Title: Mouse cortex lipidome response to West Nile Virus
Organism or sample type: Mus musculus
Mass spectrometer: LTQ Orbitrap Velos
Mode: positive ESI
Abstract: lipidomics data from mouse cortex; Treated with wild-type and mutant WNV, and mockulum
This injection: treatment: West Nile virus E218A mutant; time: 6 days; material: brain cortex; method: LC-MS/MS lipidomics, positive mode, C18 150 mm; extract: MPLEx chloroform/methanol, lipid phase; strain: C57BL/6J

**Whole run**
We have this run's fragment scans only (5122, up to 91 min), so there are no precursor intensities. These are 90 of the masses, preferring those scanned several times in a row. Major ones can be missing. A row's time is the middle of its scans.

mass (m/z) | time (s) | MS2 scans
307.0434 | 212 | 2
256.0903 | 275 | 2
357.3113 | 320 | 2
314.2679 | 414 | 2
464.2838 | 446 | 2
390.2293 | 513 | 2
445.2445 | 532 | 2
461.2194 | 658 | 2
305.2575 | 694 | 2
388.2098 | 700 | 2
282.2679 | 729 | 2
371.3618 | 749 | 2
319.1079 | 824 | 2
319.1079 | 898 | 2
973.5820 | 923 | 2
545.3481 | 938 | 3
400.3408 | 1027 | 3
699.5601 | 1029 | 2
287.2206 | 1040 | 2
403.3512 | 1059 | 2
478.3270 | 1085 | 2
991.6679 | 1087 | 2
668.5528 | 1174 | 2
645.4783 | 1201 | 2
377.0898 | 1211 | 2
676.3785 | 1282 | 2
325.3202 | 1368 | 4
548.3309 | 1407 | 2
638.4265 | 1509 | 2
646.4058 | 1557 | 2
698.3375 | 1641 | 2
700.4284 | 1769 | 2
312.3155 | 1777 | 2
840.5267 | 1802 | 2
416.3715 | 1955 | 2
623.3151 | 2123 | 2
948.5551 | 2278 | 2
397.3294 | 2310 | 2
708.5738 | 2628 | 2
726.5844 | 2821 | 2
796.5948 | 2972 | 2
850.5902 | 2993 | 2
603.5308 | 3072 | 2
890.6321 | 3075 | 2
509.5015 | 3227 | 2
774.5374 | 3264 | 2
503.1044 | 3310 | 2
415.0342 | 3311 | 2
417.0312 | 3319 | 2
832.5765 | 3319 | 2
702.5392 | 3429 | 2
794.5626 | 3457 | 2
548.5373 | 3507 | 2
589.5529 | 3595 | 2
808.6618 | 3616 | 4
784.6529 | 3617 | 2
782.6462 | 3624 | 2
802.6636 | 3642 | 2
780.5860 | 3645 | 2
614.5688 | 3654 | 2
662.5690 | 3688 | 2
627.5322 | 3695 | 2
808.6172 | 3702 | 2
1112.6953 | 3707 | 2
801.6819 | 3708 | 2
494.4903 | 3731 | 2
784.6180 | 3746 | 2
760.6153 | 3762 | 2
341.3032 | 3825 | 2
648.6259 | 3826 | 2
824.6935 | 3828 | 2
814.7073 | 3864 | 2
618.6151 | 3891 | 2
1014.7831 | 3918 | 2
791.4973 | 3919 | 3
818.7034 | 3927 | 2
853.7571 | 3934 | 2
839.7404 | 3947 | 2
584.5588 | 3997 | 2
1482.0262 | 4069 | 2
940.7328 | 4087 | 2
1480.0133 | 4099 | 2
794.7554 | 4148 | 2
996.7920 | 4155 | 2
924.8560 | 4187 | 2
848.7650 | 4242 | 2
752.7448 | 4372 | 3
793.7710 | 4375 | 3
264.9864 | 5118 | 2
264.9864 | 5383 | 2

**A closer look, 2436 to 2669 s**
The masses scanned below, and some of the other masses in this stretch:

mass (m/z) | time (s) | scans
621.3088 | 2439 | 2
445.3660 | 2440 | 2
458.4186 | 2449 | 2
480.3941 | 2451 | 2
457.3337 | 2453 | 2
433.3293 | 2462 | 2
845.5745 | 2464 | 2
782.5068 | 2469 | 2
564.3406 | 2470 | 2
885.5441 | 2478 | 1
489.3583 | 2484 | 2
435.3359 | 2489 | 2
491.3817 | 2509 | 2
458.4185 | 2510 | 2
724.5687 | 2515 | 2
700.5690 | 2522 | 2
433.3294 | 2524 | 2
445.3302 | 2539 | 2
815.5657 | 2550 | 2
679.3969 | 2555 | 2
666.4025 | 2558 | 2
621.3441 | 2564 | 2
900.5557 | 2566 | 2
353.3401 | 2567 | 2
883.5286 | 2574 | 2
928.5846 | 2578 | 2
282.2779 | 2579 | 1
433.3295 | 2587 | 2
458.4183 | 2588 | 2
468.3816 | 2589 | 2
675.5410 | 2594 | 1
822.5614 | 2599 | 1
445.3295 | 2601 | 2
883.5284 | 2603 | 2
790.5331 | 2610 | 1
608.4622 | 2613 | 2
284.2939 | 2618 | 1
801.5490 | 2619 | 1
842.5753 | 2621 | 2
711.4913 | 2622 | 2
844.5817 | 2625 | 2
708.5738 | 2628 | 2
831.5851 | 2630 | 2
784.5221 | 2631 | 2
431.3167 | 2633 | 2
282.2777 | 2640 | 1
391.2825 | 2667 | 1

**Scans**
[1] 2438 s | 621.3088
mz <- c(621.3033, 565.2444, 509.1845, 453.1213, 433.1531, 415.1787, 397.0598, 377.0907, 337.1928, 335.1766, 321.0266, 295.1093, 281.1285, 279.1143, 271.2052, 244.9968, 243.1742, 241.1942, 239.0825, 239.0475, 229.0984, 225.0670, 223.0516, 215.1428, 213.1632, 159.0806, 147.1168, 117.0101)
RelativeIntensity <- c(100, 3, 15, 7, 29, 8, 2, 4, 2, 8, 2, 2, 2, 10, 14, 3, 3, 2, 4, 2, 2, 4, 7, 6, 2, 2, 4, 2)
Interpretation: Small ions: 147.1168 C11H15+. Tentative formulas, best first: C33H51O7P2+, score 0.09.

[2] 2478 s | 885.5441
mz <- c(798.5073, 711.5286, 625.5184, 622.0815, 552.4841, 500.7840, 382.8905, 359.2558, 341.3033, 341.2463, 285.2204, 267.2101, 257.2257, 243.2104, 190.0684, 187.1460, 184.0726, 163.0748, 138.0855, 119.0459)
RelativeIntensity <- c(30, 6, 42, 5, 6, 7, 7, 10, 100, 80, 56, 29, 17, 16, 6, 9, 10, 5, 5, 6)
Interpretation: Likely formula C47H81O13P ([M+H]+, ion C47H82O13P+). Likely class: Glycerophospholipids.
Fragment ions: m/z 711.5286 C41H76O7P+ | m/z 625.5184 C41H69O4+ | m/z 359.2558 C23H35O3+ | m/z 341.3033 C21H41O3+ | m/z 341.2463 C23H33O2+ | m/z 285.2204 C20H29O+ | m/z 267.2101 C20H27+ | m/z 257.2257 C19H29+ | m/z 243.2104 C18H27+ | m/z 163.0748 C10H11O2+

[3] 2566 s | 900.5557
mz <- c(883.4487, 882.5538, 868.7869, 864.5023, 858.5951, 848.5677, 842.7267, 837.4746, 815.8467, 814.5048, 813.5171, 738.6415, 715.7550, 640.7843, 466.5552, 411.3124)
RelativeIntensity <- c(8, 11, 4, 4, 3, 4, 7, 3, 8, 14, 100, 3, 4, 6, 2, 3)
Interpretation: Ion formula C47H83NO13P+; adduct and structure open. Likely class: Glycerophospholipids. This ion alone may not settle the call.
Fragment ions: m/z 813.5171 C43H76NO11P+•

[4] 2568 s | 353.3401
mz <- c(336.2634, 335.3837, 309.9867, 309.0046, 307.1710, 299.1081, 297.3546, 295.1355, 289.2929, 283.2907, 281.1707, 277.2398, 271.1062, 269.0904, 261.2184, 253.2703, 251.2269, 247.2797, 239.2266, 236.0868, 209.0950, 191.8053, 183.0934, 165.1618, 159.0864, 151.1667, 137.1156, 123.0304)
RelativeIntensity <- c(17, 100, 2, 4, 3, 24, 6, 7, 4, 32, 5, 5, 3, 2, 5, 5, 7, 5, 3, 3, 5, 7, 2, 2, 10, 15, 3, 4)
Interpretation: Ion formula C23H45O2+; adduct and structure open. This scan alone may not settle the call.

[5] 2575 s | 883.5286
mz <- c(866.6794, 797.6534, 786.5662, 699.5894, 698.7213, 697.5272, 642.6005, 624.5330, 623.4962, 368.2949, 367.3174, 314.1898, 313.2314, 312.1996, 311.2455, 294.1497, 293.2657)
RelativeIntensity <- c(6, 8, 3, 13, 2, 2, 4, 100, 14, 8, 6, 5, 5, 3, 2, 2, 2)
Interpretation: A weak lead: PI 38:6, C47H79O13P, [M+H]+. This scan alone may not settle the call.
Fragment ions: m/z 699.5894 C45H79O5+

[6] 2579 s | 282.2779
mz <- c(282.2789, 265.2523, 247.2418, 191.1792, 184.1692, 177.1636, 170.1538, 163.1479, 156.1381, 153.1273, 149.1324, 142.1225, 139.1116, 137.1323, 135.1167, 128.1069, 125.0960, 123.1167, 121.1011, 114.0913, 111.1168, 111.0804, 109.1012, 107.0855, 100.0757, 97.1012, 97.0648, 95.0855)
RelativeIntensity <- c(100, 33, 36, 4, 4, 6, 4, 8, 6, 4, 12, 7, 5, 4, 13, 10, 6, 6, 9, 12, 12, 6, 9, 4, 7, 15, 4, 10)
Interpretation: A weak lead: FA 18:1 amide, C18H35NO, [M+H]+.
Fragment ions: m/z 282.2789 precursor | m/z 265.2523 C18H33O+ (loss of NH3) | m/z 247.2418 C18H31+ (loss of H2O + NH3) | m/z 184.1692 C11H22NO+ (loss of C7H14) | m/z 170.1538 C10H20NO+ | m/z 156.1381 C9H18NO+ | m/z 153.1273 C10H17O+ | m/z 149.1324 C11H17+ | m/z 142.1225 C8H16NO+ | m/z 139.1116 C9H15O+ | m/z 137.1323 C10H17+ | m/z 135.1167 C10H15+ | m/z 128.1069 C7H14NO+ | m/z 125.0960 C8H13O+ | m/z 123.1167 C9H15+ | m/z 121.1011 C9H13+ | m/z 114.0913 C6H12NO+ | m/z 111.1168 C8H15+ | m/z 111.0804 C7H11O+ | m/z 109.1012 C8H13+ | m/z 107.0855 C8H11+ | m/z 100.0757 C5H10NO+ | m/z 97.1012 C7H13+ | m/z 97.0648 C6H9O+ | m/z 95.0855 C7H11+

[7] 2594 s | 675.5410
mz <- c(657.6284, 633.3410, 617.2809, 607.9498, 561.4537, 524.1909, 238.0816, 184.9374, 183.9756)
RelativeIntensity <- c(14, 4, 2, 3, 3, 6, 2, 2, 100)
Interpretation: Tentative composition C37H76N2O6P+.

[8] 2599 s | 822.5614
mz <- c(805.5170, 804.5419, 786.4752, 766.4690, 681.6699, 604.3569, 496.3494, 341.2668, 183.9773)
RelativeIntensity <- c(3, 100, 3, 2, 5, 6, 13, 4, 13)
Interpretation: Tentative composition C46H81NO9P+. This scan alone may not settle the call.

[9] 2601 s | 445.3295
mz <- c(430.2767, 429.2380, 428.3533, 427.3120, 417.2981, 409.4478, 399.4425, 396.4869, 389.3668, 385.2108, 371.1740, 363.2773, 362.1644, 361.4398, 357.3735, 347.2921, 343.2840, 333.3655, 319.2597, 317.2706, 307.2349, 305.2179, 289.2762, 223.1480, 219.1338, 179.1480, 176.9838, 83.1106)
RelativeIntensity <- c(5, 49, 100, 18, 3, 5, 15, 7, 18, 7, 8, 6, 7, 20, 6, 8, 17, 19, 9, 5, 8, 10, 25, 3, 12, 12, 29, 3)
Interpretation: Tentative composition C28H45O4+. This scan alone may not settle the call. Much of the strong signal is not assigned to this ion.

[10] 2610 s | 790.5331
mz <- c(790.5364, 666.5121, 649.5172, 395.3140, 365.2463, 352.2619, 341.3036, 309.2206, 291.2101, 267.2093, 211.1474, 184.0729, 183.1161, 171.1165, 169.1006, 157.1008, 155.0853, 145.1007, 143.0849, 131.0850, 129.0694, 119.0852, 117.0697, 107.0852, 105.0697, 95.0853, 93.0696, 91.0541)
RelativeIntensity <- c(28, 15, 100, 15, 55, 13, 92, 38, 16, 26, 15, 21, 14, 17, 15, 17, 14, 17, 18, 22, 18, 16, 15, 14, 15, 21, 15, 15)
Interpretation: Tentative composition C45H77NO8P+.
Fragment ions: m/z 790.5364 precursor | m/z 666.5121 C43H71O3P+• | m/z 649.5172 C43H69O4+ | m/z 395.3140 C24H43O4+ | m/z 365.2463 C25H33O2+ | m/z 341.3036 C21H41O3+ | m/z 309.2206 C22H29O+ | m/z 291.2101 C22H27+ | m/z 267.2093 C20H27+ | m/z 211.1474 C16H19+ | m/z 184.0729 C5H15NO4P+ | m/z 183.1161 C14H15+ | m/z 171.1165 C13H15+ | m/z 169.1006 C13H13+ | m/z 157.1008 C12H13+ | m/z 155.0853 C12H11+ | m/z 145.1007 C11H13+ | m/z 143.0849 C11H11+ | m/z 131.0850 C10H11+ | m/z 129.0694 C10H9+ | m/z 119.0852 C9H11+ | m/z 117.0697 C9H9+ | m/z 107.0852 C8H11+ | m/z 105.0697 C8H9+ | m/z 95.0853 C7H11+ | m/z 93.0696 C7H9+ | m/z 91.0541 C7H7+

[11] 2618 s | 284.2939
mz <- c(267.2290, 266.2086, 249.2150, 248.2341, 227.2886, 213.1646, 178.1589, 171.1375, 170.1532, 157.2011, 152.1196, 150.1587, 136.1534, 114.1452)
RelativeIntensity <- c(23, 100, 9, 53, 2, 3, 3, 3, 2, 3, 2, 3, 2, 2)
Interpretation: Tentative composition C18H38NO+. Much of the strong signal is not assigned to this ion.

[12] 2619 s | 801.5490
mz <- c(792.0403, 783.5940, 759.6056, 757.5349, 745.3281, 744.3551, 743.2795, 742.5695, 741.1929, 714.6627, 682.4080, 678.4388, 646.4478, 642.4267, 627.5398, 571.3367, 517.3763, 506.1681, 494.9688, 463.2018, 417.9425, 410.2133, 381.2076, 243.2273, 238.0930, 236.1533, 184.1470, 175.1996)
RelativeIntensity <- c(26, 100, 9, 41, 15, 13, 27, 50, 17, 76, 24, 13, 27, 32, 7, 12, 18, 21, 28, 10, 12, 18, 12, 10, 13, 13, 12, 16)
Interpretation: Tentative composition C48H73N4O6+. This ion alone may not settle the call. Much of the strong signal is not assigned to this ion.

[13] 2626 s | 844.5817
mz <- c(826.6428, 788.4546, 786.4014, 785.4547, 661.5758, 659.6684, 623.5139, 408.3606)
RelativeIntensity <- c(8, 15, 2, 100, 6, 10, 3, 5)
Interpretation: Tentative composition C49H83NO8P+. Much of the strong signal is not assigned to this ion.

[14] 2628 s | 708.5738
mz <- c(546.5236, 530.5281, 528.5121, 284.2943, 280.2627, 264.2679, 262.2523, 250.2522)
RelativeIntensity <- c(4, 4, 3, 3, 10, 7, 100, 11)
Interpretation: Probably HexCer 36:2;O2, C42H79NO8, as [M+H-H2O]+.
Fragment ions: m/z 280.2627 C18H34NO+ | m/z 264.2679 C18H34N+ | m/z 262.2523 C18H32N+ | m/z 250.2522 C17H32N+

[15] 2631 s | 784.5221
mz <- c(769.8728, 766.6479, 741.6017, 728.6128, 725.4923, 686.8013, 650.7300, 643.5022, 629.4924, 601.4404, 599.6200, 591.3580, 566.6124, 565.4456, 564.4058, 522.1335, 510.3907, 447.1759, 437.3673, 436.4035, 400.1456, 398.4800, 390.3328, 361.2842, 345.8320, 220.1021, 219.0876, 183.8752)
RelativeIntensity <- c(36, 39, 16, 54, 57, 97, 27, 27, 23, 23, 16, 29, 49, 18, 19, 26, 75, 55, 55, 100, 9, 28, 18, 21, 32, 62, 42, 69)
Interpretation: Tentative composition C48H70N3O6+. This ion alone may not settle the call.

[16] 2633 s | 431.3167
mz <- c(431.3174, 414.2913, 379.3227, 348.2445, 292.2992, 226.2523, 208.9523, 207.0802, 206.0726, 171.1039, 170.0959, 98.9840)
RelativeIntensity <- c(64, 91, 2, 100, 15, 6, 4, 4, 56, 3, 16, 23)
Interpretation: Precursor loses NH3 to 414.2913. Small ions: 170.0959 C12H12N+. Tentative formulas, best first: C27H44ClN2+, score 0.35.

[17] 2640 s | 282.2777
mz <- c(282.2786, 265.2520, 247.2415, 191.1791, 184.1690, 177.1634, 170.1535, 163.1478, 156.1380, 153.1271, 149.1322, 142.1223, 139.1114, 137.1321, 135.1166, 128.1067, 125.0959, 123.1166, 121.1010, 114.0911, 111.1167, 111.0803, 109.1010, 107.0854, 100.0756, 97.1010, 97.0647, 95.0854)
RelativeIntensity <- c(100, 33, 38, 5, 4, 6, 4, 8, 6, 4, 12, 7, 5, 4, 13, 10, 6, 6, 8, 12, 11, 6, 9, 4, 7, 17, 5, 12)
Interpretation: A weak lead: FA 18:1 amide, C18H35NO, [M+H]+.
Fragment ions: m/z 282.2786 precursor | m/z 265.2520 C18H33O+ (loss of NH3) | m/z 247.2415 C18H31+ (loss of H2O + NH3) | m/z 184.1690 C11H22NO+ (loss of C7H14) | m/z 170.1535 C10H20NO+ | m/z 156.1380 C9H18NO+ | m/z 153.1271 C10H17O+ | m/z 149.1322 C11H17+ | m/z 142.1223 C8H16NO+ | m/z 139.1114 C9H15O+ | m/z 137.1321 C10H17+ | m/z 135.1166 C10H15+ | m/z 128.1067 C7H14NO+ | m/z 125.0959 C8H13O+ | m/z 123.1166 C9H15+ | m/z 121.1010 C9H13+ | m/z 114.0911 C6H12NO+ | m/z 111.1167 C8H15+ | m/z 111.0803 C7H11O+ | m/z 109.1010 C8H13+ | m/z 107.0854 C8H11+ | m/z 100.0756 C5H10NO+ | m/z 97.1010 C7H13+ | m/z 97.0647 C6H9O+ | m/z 95.0854 C7H11+

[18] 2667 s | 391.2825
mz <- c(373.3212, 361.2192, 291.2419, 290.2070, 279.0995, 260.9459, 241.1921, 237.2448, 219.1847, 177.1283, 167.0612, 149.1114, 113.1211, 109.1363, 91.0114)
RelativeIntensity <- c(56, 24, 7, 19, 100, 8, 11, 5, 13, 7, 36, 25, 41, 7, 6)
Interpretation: Tentative composition C24H39O4+. This scan alone may not settle the call. Much of the strong signal is not assigned to this ion.

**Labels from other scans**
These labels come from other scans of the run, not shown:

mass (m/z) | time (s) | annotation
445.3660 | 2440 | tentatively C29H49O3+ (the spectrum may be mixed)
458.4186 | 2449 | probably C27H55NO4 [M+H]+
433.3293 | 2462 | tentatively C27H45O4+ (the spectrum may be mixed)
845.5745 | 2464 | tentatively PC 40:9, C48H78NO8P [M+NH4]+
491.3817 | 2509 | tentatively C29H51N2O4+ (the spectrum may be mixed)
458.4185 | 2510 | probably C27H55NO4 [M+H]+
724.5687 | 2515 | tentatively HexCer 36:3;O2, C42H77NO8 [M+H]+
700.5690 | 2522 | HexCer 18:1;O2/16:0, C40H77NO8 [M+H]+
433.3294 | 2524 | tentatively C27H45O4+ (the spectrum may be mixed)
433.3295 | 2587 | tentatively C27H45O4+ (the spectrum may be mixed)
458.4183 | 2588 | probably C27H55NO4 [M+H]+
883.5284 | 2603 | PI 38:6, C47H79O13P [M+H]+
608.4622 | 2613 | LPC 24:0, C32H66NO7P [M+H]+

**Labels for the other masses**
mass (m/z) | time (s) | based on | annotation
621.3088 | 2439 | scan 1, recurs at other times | unknown (perhaps background, or a peak's tail)
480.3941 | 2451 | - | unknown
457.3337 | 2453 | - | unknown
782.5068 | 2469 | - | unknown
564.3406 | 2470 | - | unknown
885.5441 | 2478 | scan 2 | probably C47H81O13P [M+H]+
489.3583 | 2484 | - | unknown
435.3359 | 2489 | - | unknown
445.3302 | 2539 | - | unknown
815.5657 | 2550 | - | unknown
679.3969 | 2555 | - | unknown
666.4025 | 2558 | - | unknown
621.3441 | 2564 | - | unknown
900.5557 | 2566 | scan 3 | probably C47H83NO13P+
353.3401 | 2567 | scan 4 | probably C23H45O2+
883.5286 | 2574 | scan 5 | tentatively PI 38:6, C47H79O13P [M+H]+
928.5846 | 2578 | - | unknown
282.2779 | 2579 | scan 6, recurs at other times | tentatively FA 18:1 amide, C18H35NO [M+H]+, usually a lab contaminant (perhaps background, or a peak's tail)
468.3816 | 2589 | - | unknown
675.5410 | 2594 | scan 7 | tentatively C37H76N2O6P+
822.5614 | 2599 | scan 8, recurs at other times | tentatively C46H81NO9P+ (perhaps background, or a peak's tail)
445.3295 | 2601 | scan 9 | tentatively C28H45O4+ (the spectrum may be mixed)
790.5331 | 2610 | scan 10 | tentatively C45H77NO8P+
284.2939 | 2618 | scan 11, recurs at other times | tentatively C18H38NO+ (the spectrum may be mixed) (perhaps background, or a peak's tail)
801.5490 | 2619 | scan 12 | tentatively C48H73N4O6+ (the spectrum may be mixed)
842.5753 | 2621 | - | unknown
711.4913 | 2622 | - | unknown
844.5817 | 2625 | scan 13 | tentatively C49H83NO8P+ (the spectrum may be mixed)
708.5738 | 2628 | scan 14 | likely HexCer 36:2;O2, C42H79NO8 [M+H-H2O]+
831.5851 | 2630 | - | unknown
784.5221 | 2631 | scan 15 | tentatively C48H70N3O6+
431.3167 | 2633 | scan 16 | unknown
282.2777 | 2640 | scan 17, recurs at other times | tentatively FA 18:1 amide, C18H35NO [M+H]+, usually a lab contaminant (perhaps background, or a peak's tail)
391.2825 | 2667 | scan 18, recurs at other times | tentatively C24H39O4+ (the spectrum may be mixed) (perhaps background, or a peak's tail)